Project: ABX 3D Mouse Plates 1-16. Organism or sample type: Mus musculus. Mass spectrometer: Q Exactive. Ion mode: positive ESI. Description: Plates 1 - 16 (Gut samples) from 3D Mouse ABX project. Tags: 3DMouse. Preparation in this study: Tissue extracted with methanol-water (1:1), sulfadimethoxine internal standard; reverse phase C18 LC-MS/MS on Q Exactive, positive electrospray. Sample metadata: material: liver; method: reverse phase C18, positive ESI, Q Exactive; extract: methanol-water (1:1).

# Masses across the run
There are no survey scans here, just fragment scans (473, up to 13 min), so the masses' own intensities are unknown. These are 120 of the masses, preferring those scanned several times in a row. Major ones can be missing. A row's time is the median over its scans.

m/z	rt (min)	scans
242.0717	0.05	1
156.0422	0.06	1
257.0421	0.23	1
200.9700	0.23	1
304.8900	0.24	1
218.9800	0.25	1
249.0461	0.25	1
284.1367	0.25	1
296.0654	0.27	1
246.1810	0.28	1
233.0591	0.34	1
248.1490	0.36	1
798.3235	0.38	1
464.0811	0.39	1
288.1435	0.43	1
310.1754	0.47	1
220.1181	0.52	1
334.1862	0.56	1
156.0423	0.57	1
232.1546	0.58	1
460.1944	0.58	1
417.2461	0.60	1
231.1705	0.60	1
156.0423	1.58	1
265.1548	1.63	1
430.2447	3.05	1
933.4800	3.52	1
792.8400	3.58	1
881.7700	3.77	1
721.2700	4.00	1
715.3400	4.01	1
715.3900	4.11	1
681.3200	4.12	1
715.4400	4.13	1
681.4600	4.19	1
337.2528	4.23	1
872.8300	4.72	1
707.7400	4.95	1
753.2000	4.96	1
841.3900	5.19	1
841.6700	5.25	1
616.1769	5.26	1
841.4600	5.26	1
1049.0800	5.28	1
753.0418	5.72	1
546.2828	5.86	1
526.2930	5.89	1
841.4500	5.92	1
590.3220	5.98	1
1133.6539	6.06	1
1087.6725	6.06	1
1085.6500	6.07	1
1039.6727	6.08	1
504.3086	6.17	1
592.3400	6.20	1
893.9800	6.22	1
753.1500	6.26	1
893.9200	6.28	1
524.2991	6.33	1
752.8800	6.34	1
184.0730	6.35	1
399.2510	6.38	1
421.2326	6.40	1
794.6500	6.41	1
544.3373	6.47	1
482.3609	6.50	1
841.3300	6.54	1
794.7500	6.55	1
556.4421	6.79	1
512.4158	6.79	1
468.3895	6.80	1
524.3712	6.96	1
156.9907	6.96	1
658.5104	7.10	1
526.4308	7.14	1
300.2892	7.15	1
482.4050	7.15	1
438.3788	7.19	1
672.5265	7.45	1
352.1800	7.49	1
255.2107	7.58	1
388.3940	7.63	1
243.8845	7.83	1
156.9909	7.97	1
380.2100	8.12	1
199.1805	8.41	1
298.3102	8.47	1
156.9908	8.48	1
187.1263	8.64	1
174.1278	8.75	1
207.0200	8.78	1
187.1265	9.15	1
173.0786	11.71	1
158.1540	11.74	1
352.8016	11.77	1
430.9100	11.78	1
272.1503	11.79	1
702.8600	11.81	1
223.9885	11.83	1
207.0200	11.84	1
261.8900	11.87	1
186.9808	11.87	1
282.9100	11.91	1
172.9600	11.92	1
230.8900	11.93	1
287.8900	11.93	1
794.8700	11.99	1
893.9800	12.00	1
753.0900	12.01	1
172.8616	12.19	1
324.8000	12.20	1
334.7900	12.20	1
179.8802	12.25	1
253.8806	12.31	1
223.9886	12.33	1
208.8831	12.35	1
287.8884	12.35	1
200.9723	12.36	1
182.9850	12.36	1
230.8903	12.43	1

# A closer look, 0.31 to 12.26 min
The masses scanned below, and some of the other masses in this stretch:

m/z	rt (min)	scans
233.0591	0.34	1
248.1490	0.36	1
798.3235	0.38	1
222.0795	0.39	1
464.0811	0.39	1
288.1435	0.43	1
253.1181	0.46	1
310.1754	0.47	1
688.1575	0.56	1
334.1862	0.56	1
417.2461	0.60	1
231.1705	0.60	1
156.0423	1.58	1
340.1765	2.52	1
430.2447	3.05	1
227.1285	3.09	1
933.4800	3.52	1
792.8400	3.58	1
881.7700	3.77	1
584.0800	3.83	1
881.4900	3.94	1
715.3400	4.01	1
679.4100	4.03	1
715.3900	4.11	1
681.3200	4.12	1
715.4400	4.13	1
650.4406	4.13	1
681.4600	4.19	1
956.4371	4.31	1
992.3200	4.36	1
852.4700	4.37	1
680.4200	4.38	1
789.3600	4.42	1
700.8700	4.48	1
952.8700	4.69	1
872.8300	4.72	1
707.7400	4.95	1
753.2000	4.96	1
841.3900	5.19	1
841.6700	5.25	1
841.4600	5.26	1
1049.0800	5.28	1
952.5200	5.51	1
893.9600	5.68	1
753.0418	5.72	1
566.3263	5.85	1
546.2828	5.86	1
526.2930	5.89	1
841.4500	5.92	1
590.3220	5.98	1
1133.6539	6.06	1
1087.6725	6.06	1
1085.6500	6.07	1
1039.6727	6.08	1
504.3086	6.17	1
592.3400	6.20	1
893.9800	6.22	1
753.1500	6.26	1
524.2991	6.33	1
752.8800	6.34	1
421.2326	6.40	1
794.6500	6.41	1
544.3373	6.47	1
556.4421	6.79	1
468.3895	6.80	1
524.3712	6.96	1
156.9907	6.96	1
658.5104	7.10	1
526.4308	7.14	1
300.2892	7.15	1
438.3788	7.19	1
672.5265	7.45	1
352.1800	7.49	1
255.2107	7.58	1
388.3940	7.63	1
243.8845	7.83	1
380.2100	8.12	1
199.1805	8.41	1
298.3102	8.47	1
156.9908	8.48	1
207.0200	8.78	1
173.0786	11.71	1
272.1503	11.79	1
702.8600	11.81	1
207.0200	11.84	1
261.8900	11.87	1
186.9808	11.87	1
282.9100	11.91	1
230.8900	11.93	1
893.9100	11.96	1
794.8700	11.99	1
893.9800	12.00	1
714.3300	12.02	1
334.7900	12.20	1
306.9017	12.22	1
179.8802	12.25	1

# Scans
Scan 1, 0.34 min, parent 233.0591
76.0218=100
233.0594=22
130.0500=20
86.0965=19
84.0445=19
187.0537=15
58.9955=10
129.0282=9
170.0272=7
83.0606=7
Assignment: Ion formula C8H13N2O4S+; adduct and structure open. Class: Carboxylic acids and derivatives.

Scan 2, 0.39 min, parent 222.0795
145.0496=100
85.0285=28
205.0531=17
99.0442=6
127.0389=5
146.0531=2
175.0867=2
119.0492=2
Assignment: Assigned product ions: 205.0531 C8H13O4S+, 145.0496 C6H9O4+, 99.0442 C5H7O2+, 85.0285 C4H5O2+. Ion formula C8H16NO4S+; adduct and structure open.

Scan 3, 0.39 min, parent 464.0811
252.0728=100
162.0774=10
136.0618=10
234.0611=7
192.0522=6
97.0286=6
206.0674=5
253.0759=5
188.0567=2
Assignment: C14H18N5O11P, seen as [M+H]+. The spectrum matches 2-[[9-[(2S,3S,4R,5R)-3,4-dihydroxy-5-(phosphonooxymethyl)oxolan-2-yl]purin-6-yl]amino]butanedioic acid, O=C(O)CC(Nc1ncnc2c1ncn2C1OC(COP(=O)(O)O)C(O)C1O)C(=O)O (MSI level 2).

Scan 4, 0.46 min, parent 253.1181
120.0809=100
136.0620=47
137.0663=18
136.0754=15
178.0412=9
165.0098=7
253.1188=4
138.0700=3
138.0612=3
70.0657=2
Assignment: Assigned product ions: 136.0754 C8H10NO+, 120.0809 C8H10N+. Likely formula C12H16N2O4 ([M+H]+, ion C12H17N2O4+).
Structure candidates for C12H16N2O4 [M+H]+, most likely first: H-Phe-Ser-OH, NC(Cc1ccccc1)C(=O)NC(CO)C(=O)O 0.38; none of these 0.62

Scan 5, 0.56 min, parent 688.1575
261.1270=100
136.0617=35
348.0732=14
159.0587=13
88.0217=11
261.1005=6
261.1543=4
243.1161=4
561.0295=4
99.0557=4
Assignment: Peaks explained: 159.0587 C6H11N2OS+, 136.0617 C5H6N5+. C21H35N7O13P2S, seen as [M+H]+; assigned to 3'-Dephosphocoenzyme A, CC(C)(COP(=O)(O)OP(=O)(O)OCC1OC(n2cnc3c(N)ncnc32)C(O)C1O)C(O)C(=O)NCCC(=O)NCCS. Class: Purine nucleotides.
Structure candidates for C21H35N7O13P2S [M+H]+, most likely first: 3'-Dephosphocoenzyme A, CC(C)(COP(=O)(O)OP(=O)(O)OCC1OC(n2cnc3c(N)ncnc32)C(O)C1O)C(O)C(=O)NCCC(=O)NCCS 0.97; none of these 0.03

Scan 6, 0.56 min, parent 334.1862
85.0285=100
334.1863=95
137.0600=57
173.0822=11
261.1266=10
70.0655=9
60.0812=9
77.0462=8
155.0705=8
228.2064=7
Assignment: Ion formula C15H28NO7+; adduct and structure open.

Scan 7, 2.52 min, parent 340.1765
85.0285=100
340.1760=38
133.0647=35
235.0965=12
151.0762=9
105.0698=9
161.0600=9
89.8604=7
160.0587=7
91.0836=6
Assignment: Assigned product ions: 235.0965 C13H15O4+, 161.0600 C10H9O2+, 151.0762 C9H11O2+, 133.0647 C9H9O+, 105.0698 C8H9+, 85.0285 C4H5O2+. Ion formula C17H26NO6+; adduct and structure open. Class: Fatty Acyls.

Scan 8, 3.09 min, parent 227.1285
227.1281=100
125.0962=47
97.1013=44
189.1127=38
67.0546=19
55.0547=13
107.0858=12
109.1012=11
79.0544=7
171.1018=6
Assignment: Ion formula C12H19O4+; adduct and structure open.

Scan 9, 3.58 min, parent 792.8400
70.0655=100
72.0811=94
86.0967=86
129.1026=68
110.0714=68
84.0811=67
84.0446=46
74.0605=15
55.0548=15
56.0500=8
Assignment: Fragments with one fitting formula: 129.1026 C6H13N2O+, 110.0714 C5H8N3+, 86.0967 C5H12N+, 72.0811 C4H10N+, 70.0655 C4H8N+. Commonly read as 110.0714 (histidine immonium), 86.0967 (leucine or isoleucine immonium), 70.0655 (proline immonium), though other structures fit.

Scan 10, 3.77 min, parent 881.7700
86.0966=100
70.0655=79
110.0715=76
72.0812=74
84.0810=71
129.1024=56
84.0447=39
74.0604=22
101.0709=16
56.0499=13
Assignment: Fragments with one fitting formula: 110.0715 C5H8N3+, 86.0966 C5H12N+, 84.0810 C5H10N+, 72.0812 C4H10N+, 70.0655 C4H8N+. Commonly read as 110.0715 (histidine immonium), 86.0966 (leucine or isoleucine immonium), 84.0810 (lysine or pipecolate immonium), though other structures fit.

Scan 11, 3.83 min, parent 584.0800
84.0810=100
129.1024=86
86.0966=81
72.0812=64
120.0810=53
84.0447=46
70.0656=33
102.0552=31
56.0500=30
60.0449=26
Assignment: Fragments with one fitting formula: 129.1024 C6H13N2O+, 120.0810 C8H10N+, 86.0966 C5H12N+, 84.0810 C5H10N+, 72.0812 C4H10N+. Commonly read as 120.0810 (phenylalanine immonium), 86.0966 (leucine or isoleucine immonium), 84.0810 (lysine or pipecolate immonium), though other structures fit.

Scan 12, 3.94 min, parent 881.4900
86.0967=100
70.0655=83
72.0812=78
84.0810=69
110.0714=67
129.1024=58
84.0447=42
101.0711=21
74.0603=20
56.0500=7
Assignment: Fragments with one fitting formula: 110.0714 C5H8N3+, 86.0967 C5H12N+, 84.0810 C5H10N+, 72.0812 C4H10N+, 70.0655 C4H8N+. Commonly read as 110.0714 (histidine immonium), 86.0967 (leucine or isoleucine immonium), 84.0810 (lysine or pipecolate immonium), though other structures fit.

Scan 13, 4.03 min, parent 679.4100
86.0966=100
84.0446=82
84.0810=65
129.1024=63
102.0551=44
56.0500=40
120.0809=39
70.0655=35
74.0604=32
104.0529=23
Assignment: Fragments with one fitting formula: 129.1024 C6H13N2O+, 102.0551 C4H8NO2+, 86.0966 C5H12N+, 84.0810 C5H10N+, 84.0446 C4H6NO+. Commonly read as 86.0966 (leucine or isoleucine immonium), 84.0810 (lysine or pipecolate immonium), 84.0446 (glutamate or glutamine fragment), though other structures fit.

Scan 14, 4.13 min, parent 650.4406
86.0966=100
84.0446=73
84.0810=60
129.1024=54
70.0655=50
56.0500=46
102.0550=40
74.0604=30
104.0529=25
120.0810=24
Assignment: Fragments with one fitting formula: 129.1024 C6H13N2O+, 86.0966 C5H12N+, 84.0810 C5H10N+, 84.0446 C4H6NO+, 70.0655 C4H8N+. Commonly read as 86.0966 (leucine or isoleucine immonium), 84.0810 (lysine or pipecolate immonium), 84.0446 (glutamate or glutamine fragment), though other structures fit.

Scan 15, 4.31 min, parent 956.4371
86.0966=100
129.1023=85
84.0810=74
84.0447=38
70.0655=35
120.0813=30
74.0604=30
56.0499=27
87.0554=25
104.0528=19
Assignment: Fragments with one fitting formula: 129.1023 C6H13N2O+, 86.0966 C5H12N+, 84.0810 C5H10N+, 84.0447 C4H6NO+, 70.0655 C4H8N+. Commonly read as 86.0966 (leucine or isoleucine immonium), 84.0810 (lysine or pipecolate immonium), 84.0447 (glutamate or glutamine fragment), though other structures fit.

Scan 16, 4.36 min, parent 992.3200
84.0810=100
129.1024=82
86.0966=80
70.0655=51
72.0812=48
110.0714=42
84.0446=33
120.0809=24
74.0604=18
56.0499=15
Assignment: Fragments with one fitting formula: 129.1024 C6H13N2O+, 86.0966 C5H12N+, 84.0810 C5H10N+, 72.0812 C4H10N+, 70.0655 C4H8N+. Commonly read as 86.0966 (leucine or isoleucine immonium), 84.0810 (lysine or pipecolate immonium), 70.0655 (proline immonium), though other structures fit.

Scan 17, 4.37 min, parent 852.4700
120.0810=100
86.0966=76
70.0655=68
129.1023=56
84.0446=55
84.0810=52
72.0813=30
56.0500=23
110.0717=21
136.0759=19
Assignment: Fragments with one fitting formula: 129.1023 C6H13N2O+, 120.0810 C8H10N+, 86.0966 C5H12N+, 84.0446 C4H6NO+, 70.0655 C4H8N+. Commonly read as 120.0810 (phenylalanine immonium), 86.0966 (leucine or isoleucine immonium), 84.0446 (glutamate or glutamine fragment), though other structures fit.

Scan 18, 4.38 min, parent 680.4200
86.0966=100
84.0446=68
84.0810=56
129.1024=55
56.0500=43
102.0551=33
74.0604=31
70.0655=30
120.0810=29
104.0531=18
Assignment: Fragments with one fitting formula: 129.1024 C6H13N2O+, 86.0966 C5H12N+, 84.0810 C5H10N+, 84.0446 C4H6NO+, 56.0500 C3H6N+. Commonly read as 86.0966 (leucine or isoleucine immonium), 84.0810 (lysine or pipecolate immonium), 84.0446 (glutamate or glutamine fragment), though other structures fit.

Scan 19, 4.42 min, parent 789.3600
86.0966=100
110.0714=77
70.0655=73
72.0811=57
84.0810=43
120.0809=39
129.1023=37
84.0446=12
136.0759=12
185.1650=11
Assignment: Fragments with one fitting formula: 110.0714 C5H8N3+, 86.0966 C5H12N+, 84.0810 C5H10N+, 72.0811 C4H10N+, 70.0655 C4H8N+. Commonly read as 110.0714 (histidine immonium), 86.0966 (leucine or isoleucine immonium), 84.0810 (lysine or pipecolate immonium), though other structures fit.

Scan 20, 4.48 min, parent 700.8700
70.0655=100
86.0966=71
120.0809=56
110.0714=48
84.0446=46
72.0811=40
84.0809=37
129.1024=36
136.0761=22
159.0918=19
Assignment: Fragments with one fitting formula: 120.0809 C8H10N+, 110.0714 C5H8N3+, 86.0966 C5H12N+, 84.0446 C4H6NO+, 70.0655 C4H8N+. Commonly read as 120.0809 (phenylalanine immonium), 110.0714 (histidine immonium), 86.0966 (leucine or isoleucine immonium), though other structures fit.

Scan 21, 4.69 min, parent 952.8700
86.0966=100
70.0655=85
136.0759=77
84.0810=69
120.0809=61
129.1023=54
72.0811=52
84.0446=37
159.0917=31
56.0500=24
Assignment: Fragments with one fitting formula: 136.0759 C8H10NO+, 120.0809 C8H10N+, 86.0966 C5H12N+, 84.0810 C5H10N+, 70.0655 C4H8N+. Commonly read as 136.0759 (tyrosine immonium), 120.0809 (phenylalanine immonium), 86.0966 (leucine or isoleucine immonium), though other structures fit.

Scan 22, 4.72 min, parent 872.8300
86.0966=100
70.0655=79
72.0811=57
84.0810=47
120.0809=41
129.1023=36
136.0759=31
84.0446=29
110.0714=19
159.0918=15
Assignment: Fragments with one fitting formula: 120.0809 C8H10N+, 86.0966 C5H12N+, 84.0810 C5H10N+, 72.0811 C4H10N+, 70.0655 C4H8N+. Commonly read as 120.0809 (phenylalanine immonium), 86.0966 (leucine or isoleucine immonium), 84.0810 (lysine or pipecolate immonium), though other structures fit.

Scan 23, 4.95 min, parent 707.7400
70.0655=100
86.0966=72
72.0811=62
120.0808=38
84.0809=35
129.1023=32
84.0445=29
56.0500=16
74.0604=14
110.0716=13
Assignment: Candidate ion formulas, none certain: C46H95N2O2+ 0.42. Fragments with one fitting formula: 120.0808 C8H10N+, 86.0966 C5H12N+, 84.0809 C5H10N+, 72.0811 C4H10N+, 70.0655 C4H8N+. Commonly read as 120.0808 (phenylalanine immonium), 86.0966 (leucine or isoleucine immonium), 84.0809 (lysine or pipecolate immonium), though other structures fit.

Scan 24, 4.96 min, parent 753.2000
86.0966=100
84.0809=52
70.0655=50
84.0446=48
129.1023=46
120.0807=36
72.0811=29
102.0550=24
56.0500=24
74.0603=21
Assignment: Fragments with one fitting formula: 129.1023 C6H13N2O+, 86.0966 C5H12N+, 84.0809 C5H10N+, 84.0446 C4H6NO+, 70.0655 C4H8N+. Commonly read as 86.0966 (leucine or isoleucine immonium), 84.0809 (lysine or pipecolate immonium), 84.0446 (glutamate or glutamine fragment), though other structures fit.

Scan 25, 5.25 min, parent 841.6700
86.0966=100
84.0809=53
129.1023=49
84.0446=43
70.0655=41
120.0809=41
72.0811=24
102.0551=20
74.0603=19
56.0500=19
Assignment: Fragments with one fitting formula: 129.1023 C6H13N2O+, 86.0966 C5H12N+, 84.0809 C5H10N+, 84.0446 C4H6NO+, 70.0655 C4H8N+. Commonly read as 86.0966 (leucine or isoleucine immonium), 84.0809 (lysine or pipecolate immonium), 84.0446 (glutamate or glutamine fragment), though other structures fit.

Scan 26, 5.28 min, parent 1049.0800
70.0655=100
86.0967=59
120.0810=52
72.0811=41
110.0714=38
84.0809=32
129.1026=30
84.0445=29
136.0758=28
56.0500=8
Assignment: Fragments with one fitting formula: 120.0810 C8H10N+, 110.0714 C5H8N3+, 86.0967 C5H12N+, 72.0811 C4H10N+, 70.0655 C4H8N+. Commonly read as 120.0810 (phenylalanine immonium), 110.0714 (histidine immonium), 86.0967 (leucine or isoleucine immonium), though other structures fit.

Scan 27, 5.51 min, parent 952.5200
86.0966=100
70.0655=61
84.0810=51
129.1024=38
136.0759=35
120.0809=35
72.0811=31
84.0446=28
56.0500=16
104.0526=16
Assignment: Fragments with one fitting formula: 136.0759 C8H10NO+, 129.1024 C6H13N2O+, 86.0966 C5H12N+, 84.0810 C5H10N+, 70.0655 C4H8N+. Commonly read as 136.0759 (tyrosine immonium), 86.0966 (leucine or isoleucine immonium), 84.0810 (lysine or pipecolate immonium), though other structures fit.

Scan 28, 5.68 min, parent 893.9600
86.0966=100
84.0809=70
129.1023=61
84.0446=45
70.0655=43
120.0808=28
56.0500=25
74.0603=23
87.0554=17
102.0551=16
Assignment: Fragments with one fitting formula: 129.1023 C6H13N2O+, 86.0966 C5H12N+, 84.0809 C5H10N+, 84.0446 C4H6NO+, 70.0655 C4H8N+. Commonly read as 86.0966 (leucine or isoleucine immonium), 84.0809 (lysine or pipecolate immonium), 84.0446 (glutamate or glutamine fragment), though other structures fit.

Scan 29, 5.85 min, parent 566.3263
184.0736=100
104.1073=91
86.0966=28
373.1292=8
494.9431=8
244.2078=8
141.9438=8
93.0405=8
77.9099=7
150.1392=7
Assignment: Fragments with one fitting formula: 104.1073 C5H14NO+, 86.0966 C5H12N+. Commonly read as 104.1073 (choline), though other structures fit.

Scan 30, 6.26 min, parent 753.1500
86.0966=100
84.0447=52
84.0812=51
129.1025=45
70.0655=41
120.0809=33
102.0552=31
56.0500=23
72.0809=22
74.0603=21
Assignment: Fragments with one fitting formula: 129.1025 C6H13N2O+, 86.0966 C5H12N+, 84.0812 C5H10N+, 84.0447 C4H6NO+, 70.0655 C4H8N+. Commonly read as 86.0966 (leucine or isoleucine immonium), 84.0812 (lysine or pipecolate immonium), 84.0447 (glutamate or glutamine fragment), though other structures fit.

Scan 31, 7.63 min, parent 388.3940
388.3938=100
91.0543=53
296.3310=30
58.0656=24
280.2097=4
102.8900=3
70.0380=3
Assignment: Ion formula C27H50N+; adduct and structure open. Class: Benzene and substituted derivatives.

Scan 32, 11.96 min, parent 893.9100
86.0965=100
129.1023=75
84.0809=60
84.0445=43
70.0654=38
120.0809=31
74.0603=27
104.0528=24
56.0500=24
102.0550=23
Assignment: Fragments with one fitting formula: 129.1023 C6H13N2O+, 86.0965 C5H12N+, 84.0809 C5H10N+, 84.0445 C4H6NO+, 70.0654 C4H8N+. Commonly read as 86.0965 (leucine or isoleucine immonium), 84.0809 (lysine or pipecolate immonium), 84.0445 (glutamate or glutamine fragment), though other structures fit.

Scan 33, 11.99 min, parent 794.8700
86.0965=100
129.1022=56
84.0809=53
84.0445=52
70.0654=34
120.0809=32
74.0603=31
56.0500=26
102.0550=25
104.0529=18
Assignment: Fragments with one fitting formula: 129.1022 C6H13N2O+, 86.0965 C5H12N+, 84.0809 C5H10N+, 84.0445 C4H6NO+, 70.0654 C4H8N+. Commonly read as 86.0965 (leucine or isoleucine immonium), 84.0809 (lysine or pipecolate immonium), 84.0445 (glutamate or glutamine fragment), though other structures fit.

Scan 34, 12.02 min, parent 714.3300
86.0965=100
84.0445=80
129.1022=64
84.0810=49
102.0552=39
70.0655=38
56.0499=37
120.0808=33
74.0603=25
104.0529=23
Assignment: Fragments with one fitting formula: 129.1022 C6H13N2O+, 102.0552 C4H8NO2+, 86.0965 C5H12N+, 84.0810 C5H10N+, 84.0445 C4H6NO+. Commonly read as 86.0965 (leucine or isoleucine immonium), 84.0810 (lysine or pipecolate immonium), 84.0445 (glutamate or glutamine fragment), though other structures fit.

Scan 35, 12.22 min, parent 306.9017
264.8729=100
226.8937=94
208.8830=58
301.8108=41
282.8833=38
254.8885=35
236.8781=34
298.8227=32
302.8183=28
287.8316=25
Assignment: Reads as inorganic or metal-containing ion.

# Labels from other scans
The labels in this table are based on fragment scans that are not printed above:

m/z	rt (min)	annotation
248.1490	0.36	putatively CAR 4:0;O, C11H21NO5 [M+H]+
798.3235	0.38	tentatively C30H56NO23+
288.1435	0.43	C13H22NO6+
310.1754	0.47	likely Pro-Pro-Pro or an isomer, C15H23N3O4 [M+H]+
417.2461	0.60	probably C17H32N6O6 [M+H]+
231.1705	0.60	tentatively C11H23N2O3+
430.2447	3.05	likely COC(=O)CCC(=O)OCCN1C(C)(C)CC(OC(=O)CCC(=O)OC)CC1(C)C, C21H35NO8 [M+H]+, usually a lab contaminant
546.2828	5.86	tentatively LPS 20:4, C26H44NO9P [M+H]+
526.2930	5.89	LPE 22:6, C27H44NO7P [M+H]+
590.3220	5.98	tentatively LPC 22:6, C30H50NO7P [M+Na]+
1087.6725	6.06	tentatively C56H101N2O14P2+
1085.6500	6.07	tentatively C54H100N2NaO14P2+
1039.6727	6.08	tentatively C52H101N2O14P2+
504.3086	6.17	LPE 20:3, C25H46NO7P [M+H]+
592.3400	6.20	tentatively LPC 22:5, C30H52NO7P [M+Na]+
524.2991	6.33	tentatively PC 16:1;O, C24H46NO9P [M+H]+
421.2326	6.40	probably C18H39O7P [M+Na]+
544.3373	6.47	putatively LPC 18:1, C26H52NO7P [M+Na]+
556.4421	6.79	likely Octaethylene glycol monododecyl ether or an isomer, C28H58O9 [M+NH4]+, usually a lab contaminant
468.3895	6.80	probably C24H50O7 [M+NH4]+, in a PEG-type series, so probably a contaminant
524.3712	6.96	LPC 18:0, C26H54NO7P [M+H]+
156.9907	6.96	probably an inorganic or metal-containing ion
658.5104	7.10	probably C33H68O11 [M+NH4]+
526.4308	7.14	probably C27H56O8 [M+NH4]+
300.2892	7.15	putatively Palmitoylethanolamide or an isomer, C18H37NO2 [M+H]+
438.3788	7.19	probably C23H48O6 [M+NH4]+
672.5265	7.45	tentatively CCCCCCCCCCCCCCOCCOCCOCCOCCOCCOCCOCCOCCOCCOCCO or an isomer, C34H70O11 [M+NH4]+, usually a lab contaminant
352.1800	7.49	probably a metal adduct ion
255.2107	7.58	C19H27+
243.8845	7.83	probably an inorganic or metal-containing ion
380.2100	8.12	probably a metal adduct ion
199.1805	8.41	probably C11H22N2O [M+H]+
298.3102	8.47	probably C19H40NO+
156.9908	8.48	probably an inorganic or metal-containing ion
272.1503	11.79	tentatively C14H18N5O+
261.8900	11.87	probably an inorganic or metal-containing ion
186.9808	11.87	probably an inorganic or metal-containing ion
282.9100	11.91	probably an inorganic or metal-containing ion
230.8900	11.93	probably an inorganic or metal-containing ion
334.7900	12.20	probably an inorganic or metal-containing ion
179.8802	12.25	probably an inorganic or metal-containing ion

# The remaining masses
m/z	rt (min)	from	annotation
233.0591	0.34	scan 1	C8H13N2O4S+
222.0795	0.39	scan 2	C8H16NO4S+
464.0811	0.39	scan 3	putatively 2-[[9-[(2S,3S,4R,5R)-3,4-dihydroxy-5-(phosphonooxymethyl)oxolan-2-yl]purin-6-yl]amino]butanedioic acid, C14H18N5O11P [M+H]+
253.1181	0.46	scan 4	probably C12H16N2O4 [M+H]+
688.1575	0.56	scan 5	3'-Dephosphocoenzyme A, C21H35N7O13P2S [M+H]+
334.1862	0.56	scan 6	C15H28NO7+
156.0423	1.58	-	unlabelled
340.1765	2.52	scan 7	C17H26NO6+
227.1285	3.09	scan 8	C12H19O4+
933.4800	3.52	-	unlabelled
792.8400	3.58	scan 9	unlabelled
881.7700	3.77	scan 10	unlabelled
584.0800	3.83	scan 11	unlabelled
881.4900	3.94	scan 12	unlabelled
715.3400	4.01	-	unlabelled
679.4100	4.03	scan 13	unlabelled
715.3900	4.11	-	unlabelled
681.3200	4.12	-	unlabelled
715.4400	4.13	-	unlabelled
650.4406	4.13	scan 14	unlabelled
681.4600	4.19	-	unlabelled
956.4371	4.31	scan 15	unlabelled
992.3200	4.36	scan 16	unlabelled
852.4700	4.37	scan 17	unlabelled
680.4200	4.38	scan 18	unlabelled
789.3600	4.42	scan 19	unlabelled
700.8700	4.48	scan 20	unlabelled
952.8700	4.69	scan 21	unlabelled
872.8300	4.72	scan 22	unlabelled
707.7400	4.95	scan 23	unlabelled
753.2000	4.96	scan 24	unlabelled
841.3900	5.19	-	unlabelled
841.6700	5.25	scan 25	unlabelled
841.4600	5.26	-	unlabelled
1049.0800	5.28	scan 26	unlabelled
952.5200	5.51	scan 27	unlabelled
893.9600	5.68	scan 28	unlabelled
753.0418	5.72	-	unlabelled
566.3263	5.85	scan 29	unlabelled
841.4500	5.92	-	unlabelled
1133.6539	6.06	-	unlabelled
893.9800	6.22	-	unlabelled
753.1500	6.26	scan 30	unlabelled
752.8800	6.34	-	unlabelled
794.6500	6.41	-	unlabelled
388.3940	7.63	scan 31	C27H50N+
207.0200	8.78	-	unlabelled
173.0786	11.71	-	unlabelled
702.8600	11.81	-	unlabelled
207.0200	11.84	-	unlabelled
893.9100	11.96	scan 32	unlabelled
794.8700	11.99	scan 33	unlabelled
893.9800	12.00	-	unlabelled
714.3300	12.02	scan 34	unlabelled
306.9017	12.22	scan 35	probably an inorganic or metal-containing ion